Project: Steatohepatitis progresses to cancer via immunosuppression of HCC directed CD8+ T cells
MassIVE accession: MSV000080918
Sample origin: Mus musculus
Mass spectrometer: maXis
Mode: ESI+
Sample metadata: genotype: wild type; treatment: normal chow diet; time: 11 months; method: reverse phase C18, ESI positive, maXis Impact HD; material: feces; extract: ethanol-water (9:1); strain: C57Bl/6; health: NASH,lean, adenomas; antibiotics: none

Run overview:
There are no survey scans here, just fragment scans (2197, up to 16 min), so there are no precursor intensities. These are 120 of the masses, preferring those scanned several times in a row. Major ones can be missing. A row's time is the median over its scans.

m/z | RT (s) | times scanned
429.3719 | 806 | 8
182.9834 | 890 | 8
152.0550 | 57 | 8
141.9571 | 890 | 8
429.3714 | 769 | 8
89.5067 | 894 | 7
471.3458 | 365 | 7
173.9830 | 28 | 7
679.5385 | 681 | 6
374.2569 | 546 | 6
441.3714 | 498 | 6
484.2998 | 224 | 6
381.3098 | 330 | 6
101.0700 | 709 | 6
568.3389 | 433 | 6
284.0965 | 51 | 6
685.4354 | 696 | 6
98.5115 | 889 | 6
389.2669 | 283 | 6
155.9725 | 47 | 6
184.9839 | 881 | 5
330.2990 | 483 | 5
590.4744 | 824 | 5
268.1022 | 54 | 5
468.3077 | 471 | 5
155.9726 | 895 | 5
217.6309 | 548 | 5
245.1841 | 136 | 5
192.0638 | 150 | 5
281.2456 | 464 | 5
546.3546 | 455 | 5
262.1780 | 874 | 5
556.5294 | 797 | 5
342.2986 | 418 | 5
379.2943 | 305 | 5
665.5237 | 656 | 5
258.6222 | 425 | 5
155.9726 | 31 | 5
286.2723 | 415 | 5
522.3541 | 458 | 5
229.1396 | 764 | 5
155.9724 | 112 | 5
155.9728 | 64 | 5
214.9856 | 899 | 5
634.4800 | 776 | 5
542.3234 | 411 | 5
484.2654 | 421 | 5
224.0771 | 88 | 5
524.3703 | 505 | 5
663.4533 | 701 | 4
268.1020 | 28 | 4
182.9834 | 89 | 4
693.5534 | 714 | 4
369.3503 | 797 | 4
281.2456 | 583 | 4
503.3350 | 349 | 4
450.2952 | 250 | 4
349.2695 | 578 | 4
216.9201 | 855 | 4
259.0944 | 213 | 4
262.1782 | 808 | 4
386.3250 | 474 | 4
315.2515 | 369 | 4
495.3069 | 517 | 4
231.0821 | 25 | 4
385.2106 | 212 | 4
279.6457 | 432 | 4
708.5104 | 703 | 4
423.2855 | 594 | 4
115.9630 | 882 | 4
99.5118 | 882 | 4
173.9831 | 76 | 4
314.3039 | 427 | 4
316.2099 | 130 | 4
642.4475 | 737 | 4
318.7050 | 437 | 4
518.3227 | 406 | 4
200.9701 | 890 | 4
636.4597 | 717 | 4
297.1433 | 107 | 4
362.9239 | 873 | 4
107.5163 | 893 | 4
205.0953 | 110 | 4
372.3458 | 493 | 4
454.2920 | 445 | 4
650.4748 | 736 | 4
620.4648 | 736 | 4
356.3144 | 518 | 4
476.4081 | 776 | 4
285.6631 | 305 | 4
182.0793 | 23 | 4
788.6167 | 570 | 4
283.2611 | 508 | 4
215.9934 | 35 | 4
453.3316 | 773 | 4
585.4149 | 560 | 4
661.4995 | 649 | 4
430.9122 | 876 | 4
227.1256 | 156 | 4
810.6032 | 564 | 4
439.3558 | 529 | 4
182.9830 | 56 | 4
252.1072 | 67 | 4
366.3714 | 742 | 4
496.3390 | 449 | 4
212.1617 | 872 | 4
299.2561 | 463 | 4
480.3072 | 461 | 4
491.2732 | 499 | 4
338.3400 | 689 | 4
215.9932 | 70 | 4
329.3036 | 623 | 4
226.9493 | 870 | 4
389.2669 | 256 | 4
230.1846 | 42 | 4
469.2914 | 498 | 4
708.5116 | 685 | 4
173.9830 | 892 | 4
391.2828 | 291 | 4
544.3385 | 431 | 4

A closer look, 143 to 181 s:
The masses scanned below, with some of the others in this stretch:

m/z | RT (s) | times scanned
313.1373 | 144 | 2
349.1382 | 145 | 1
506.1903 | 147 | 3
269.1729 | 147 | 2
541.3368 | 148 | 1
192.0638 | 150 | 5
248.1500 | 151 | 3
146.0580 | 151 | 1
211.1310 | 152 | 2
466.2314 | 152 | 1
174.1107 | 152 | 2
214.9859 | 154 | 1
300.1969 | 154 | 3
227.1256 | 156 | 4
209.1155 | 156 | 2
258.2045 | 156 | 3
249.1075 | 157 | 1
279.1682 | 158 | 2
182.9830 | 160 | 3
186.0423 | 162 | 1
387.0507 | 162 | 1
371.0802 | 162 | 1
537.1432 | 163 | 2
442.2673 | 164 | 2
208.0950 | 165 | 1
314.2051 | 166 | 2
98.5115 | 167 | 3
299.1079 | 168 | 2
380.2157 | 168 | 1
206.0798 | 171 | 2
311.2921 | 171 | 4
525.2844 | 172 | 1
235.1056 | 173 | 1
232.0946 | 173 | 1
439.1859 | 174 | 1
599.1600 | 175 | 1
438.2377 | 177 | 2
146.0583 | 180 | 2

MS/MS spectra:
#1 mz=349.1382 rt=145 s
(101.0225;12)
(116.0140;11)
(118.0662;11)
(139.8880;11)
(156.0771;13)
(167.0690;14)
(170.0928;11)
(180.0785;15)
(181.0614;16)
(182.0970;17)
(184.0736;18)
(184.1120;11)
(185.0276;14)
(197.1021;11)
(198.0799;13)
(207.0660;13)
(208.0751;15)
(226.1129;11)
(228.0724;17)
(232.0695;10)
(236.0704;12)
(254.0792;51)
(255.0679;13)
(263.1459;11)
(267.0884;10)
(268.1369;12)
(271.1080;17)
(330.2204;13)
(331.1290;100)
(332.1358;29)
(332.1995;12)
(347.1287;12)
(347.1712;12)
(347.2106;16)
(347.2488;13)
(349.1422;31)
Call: Best ion formula, uncertain: C17H21N2O6+. This scan alone may not settle the call. Confidence 0.76.
Assigned peaks: 101.0225: C4H5O3+ | 118.0662: C8H8N+ | 167.0690: C9H11O3+ | 181.0614: C8H9N2O3+ | 182.0970: C13H12N+ | 184.1120: C13H14N+ | 207.0660: C11H11O4+ | 208.0751: C14H10NO+ | 236.0704: C15H10NO2+ | 254.0792: C15H12NO3+ | 255.0679: C15H11O4+ | 271.1080: C15H15N2O3+ (loss of C2H6O3) | 331.1290: C17H19N2O5+ (loss of H2O) | 349.1422: precursor

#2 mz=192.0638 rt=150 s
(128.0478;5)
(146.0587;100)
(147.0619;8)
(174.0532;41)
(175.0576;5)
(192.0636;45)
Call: [M+H]+ of C10H9NO3, probably (2-oxo-2,3-dihydro-1H-indol-3-yl)acetic acid, O=C(O)CC1C(O)=Nc2ccccc21. Confidence 0.78. Class: Indoles and derivatives.
Ranked candidates for C10H9NO3 [M+H]+: (2-oxo-2,3-dihydro-1H-indol-3-yl)acetic acid, O=C(O)CC1C(O)=Nc2ccccc21 0.78 | 4-hydroxy-1,2-dihydroquinoline-2-carboxylic acid, O=C(O)C1C=C(O)c2ccccc2N1 0.03 | none of these 0.19
Assigned peaks: 128.0478: C9H6N+ (loss of CH2O2 + H2O) | 146.0587: C9H8NO+ (loss of CH2O2) | 174.0532: C10H8NO2+ (loss of H2O) | 192.0636: precursor

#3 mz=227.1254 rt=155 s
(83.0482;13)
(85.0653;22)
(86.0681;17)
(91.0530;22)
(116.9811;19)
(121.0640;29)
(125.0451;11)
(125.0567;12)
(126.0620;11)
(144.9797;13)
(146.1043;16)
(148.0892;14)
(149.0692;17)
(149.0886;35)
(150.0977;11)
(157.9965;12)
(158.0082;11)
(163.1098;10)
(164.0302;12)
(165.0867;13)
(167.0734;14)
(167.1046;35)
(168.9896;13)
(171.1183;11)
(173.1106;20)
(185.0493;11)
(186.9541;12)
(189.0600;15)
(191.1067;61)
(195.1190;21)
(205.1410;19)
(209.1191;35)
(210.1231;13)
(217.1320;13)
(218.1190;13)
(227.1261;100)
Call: The ion is C12H19O4+. This scan alone may not settle the call. Much of the strong signal is not assigned to this ion.

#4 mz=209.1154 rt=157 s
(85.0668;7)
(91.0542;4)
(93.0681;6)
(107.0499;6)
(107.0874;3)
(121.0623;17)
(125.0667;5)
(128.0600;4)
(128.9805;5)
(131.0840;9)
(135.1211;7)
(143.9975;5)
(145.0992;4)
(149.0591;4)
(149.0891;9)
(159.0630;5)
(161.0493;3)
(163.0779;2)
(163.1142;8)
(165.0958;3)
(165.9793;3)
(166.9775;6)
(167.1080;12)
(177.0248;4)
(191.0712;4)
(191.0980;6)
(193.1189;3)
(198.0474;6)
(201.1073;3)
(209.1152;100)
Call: The ion is C12H17O3+. This scan alone may not settle the call.

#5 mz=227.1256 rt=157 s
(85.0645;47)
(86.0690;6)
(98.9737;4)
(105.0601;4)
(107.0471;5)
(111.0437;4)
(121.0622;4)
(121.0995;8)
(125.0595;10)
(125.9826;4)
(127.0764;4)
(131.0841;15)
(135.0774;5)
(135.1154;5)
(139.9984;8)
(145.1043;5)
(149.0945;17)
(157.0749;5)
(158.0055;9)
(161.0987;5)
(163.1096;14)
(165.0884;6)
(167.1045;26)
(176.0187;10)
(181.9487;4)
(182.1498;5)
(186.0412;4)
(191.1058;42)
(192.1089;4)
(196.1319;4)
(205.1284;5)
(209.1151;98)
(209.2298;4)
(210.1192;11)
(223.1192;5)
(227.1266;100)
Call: [M+H]+ of C12H18O4; a weak lead is 12-hydroxyjasmonic acid, O=C(O)CC1CCC(=O)C1CC=CCCO or something close to it. This scan alone may not settle the call. Confidence 0.67.
Ranked candidates for C12H18O4 [M+H]+: 12-hydroxyjasmonic acid, O=C(O)CC1CCC(=O)C1CC=CCCO 0.42 | 4'-hydroxyjasmonic acid, CC(O)C=CCC1C(=O)CCC1CC(=O)O 0.03 | none of these 0.55
Assigned peaks: 85.0645: C5H9O+ | 121.0995: C9H13+ | 125.0595: C7H9O2+ | 127.0764: C7H11O2+ | 131.0841: C10H11+ | 135.1154: C10H15+ (loss of C2H4O4) | 149.0945: C10H13O+ (loss of C2H6O3) | 191.1058: C12H15O2+ (loss of 2 H2O) | 209.1151: C12H17O3+ (loss of H2O) | 227.1266: precursor

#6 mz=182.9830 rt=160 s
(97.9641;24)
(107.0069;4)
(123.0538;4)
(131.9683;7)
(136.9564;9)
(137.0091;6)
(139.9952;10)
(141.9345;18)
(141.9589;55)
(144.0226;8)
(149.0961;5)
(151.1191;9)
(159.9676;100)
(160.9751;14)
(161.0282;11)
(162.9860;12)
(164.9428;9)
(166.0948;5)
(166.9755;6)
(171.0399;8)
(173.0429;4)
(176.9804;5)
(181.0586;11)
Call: Reads as inorganic or metal-containing ion. This scan alone may not settle the call. Confidence 0.75.

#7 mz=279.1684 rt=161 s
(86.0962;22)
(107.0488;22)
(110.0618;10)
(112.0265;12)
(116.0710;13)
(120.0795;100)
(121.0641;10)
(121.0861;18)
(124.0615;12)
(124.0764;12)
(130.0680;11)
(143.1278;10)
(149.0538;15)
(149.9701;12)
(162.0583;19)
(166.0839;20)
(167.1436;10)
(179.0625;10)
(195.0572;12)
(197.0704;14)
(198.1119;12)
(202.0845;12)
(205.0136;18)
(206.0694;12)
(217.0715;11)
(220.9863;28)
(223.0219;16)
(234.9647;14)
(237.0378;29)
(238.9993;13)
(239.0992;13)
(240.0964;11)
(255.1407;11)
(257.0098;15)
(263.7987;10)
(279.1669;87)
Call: The ion is C15H23N2O3+. This scan alone may not settle the call.

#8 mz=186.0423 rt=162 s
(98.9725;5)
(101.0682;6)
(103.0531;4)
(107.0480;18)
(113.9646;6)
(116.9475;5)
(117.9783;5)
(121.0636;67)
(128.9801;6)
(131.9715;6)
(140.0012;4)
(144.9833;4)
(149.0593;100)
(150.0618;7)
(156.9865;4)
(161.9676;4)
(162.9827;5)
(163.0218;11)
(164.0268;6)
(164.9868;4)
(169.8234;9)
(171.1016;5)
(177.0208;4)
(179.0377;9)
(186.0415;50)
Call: Tentative formulas, best first: C7H9ClN3O+, score 0.15. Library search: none.

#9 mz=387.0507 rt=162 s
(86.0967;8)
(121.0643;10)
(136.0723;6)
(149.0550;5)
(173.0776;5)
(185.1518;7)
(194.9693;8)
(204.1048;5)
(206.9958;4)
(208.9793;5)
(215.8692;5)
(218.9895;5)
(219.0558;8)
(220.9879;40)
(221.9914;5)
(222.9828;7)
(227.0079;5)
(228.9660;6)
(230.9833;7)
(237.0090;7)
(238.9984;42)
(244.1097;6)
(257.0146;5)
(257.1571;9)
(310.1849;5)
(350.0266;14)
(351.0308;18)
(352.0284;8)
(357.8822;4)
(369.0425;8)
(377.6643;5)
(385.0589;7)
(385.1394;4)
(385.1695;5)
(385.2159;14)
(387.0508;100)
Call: Precursor loses H2O to 369.0425, 2 H2O to 351.0308. Fragments with one fitting formula: 86.0967 C5H12N+. No formula scored well. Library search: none.

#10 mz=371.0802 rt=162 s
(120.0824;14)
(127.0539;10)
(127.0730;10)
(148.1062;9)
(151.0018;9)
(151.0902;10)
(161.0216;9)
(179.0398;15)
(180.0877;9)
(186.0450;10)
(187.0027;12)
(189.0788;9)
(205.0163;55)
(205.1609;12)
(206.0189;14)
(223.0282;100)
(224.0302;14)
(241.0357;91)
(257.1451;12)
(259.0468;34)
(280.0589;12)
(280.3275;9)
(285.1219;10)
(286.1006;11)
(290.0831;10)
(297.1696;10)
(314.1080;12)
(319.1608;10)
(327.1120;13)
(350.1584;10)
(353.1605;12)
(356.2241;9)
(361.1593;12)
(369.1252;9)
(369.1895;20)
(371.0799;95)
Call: Fragments with one fitting formula: 148.1062 C5H14N3O2+. Tentative formulas, best first: C11H16N4NaO9+, score 0.18. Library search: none.

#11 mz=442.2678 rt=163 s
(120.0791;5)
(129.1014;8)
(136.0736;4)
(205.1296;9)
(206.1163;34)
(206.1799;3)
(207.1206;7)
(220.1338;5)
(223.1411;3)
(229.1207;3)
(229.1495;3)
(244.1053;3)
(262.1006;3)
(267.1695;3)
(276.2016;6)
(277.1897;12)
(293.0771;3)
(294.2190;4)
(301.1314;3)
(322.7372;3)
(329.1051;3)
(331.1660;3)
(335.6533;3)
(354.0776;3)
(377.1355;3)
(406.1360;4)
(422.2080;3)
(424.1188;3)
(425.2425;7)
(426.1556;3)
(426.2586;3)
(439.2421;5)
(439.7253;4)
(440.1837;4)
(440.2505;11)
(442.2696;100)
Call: Ion C25H36N3O4+, likely [M+H]+ of C25H35N3O4; structure open. This scan alone may not settle the call. Confidence 0.79.
Ranked candidates for C25H35N3O4 [M+H]+: NCCCCN(CCCNC(=O)CCc1ccc(O)cc1)C(=O)CCc1ccc(O)cc1 (in silico) 0.09 | O=C(CCc1ccc(O)cc1)NCCCCNCCCNC(=O)CCc1ccc(O)cc1 (in silico) 0.04 | none of these 0.87
Assigned peaks: 120.0791: C8H10N+ | 129.1014: C6H13N2O+ | 206.1163: C12H16NO2+ | 220.1338: C13H18NO2+ | 244.1053: C13H14N3O2+ | 267.1695: C14H23N2O3+ | 277.1897: C16H25N2O2+ | 425.2425: C25H33N2O4+ (loss of NH3) | 442.2696: precursor

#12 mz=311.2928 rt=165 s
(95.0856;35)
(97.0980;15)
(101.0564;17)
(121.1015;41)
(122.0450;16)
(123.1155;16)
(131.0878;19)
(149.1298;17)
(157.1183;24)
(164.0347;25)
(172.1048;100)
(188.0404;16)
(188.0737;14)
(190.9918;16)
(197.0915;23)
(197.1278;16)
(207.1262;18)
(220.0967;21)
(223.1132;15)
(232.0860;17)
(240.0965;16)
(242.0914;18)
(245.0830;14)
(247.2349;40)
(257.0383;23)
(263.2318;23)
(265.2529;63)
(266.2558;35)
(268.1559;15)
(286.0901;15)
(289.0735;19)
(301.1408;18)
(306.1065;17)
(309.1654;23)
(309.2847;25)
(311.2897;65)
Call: Precursor loses C2H6O to 265.2529. No formula scored well. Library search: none.

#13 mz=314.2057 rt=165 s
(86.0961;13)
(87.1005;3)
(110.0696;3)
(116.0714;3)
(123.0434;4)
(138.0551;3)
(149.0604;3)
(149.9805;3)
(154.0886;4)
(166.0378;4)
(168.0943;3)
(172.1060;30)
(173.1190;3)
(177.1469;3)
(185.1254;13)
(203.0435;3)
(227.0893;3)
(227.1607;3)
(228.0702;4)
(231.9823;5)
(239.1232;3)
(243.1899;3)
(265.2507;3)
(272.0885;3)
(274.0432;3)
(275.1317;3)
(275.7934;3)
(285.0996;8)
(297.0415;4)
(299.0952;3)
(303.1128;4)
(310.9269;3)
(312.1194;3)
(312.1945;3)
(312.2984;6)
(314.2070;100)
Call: Fragments with one fitting formula: 116.0714 C5H10NO2+, 86.0961 C5H12N+. No formula scored well. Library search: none.

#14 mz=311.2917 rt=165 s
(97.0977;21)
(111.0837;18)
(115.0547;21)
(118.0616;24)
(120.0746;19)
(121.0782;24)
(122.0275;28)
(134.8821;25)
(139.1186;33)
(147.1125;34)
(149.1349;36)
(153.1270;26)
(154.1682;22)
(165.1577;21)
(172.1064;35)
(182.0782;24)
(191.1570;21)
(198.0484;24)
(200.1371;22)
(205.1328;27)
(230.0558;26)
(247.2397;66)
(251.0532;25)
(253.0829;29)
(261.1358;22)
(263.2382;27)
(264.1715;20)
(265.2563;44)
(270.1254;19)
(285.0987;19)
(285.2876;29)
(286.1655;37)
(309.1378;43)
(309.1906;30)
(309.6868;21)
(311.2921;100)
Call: Best ion formula, uncertain: C20H39O2+. This scan alone may not settle the call. Much of the strong signal is not assigned to this ion.

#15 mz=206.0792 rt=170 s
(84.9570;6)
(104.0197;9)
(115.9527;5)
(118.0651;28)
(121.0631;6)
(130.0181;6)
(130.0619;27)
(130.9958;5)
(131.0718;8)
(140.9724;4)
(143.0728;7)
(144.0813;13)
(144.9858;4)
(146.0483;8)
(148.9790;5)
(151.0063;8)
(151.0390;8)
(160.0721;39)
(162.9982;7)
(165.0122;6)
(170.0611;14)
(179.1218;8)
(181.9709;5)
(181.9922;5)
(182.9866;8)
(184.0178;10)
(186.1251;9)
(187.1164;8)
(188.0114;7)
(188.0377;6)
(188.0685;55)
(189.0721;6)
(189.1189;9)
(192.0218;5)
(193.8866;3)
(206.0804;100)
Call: Best ion formula, uncertain: C11H12NO3+.

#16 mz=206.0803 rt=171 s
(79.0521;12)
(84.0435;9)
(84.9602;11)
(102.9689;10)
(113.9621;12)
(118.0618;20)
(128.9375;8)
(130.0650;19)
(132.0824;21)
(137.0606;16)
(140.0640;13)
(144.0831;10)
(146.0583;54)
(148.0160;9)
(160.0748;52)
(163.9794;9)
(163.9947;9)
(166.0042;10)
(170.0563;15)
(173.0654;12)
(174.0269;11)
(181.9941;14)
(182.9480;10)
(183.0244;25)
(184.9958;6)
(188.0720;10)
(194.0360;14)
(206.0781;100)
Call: Precursor loses CH2O2 to 160.0748, C2H4O2 to 146.0583. No formula scored well. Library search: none.

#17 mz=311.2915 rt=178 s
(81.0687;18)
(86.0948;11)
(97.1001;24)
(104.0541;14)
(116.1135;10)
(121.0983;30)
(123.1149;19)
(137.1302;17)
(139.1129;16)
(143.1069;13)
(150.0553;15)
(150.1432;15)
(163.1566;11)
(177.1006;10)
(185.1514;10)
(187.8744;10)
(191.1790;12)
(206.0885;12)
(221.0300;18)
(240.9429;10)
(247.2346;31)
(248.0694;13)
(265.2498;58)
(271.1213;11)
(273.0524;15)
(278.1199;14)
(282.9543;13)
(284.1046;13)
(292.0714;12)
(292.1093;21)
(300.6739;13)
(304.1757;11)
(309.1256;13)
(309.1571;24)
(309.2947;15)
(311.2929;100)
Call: Precursor loses C2H6O to 265.2498. Fragments with one fitting formula: 97.1001 C7H13+, 86.0948 C5H12N+. No formula scored well. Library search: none.

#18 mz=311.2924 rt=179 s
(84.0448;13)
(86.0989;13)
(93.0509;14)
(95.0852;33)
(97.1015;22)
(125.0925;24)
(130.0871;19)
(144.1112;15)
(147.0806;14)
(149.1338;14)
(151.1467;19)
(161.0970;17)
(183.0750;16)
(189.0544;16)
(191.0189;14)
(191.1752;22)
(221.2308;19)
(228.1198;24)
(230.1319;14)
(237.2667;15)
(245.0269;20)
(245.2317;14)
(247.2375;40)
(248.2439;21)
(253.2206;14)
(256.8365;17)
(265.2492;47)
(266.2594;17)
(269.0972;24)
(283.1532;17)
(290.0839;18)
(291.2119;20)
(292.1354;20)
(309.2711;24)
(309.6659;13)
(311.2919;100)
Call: Best ion formula, uncertain: C20H39O2+. This scan alone may not settle the call. Much of the strong signal is not assigned to this ion.

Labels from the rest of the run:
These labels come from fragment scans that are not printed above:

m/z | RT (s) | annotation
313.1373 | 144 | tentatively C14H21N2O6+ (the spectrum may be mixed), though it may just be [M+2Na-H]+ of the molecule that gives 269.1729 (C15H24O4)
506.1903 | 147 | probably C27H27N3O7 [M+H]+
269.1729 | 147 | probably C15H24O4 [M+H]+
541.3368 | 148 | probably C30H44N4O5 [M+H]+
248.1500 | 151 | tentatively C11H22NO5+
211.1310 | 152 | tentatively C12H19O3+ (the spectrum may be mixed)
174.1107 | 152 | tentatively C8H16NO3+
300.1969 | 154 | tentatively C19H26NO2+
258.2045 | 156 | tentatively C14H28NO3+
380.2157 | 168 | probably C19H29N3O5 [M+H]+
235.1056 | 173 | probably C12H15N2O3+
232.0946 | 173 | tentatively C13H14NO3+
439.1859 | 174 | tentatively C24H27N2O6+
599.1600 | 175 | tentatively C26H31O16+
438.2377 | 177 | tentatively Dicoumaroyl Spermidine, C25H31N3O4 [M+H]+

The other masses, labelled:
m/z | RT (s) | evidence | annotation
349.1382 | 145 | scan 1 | tentatively C17H21N2O6+
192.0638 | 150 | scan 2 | likely (2-oxo-2,3-dihydro-1H-indol-3-yl)acetic acid, C10H9NO3 [M+H]+
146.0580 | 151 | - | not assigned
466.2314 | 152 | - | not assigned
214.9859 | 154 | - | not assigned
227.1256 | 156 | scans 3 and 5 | tentatively 12-hydroxyjasmonic acid or an isomer, C12H18O4 [M+H]+
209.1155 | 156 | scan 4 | probably C12H17O3+
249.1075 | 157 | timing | probably [M+Na]+ of the molecule that gives 227.1256 (tentatively 12-hydroxyjasmonic acid or an isomer)
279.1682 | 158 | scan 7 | probably C15H23N2O3+
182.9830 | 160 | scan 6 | probably an inorganic or metal-containing ion
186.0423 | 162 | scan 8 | not assigned
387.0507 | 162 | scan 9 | not assigned
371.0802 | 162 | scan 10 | not assigned
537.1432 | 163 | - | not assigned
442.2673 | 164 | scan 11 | probably C25H35N3O4 [M+H]+
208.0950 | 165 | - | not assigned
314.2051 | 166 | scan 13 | not assigned
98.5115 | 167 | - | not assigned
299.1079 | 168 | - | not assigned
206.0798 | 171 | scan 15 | tentatively C11H12NO3+
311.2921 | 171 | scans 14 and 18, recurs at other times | tentatively C20H39O2+ (the spectrum may be mixed) (perhaps background, or a peak's tail)
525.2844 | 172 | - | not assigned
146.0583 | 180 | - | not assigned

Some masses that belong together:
- At 156 s, 2 masses probably come from one molecule, tentatively 12-hydroxyjasmonic acid or an isomer (C12H18O4): 227.1256 [M+H]+ and 249.1075 [M+Na]+.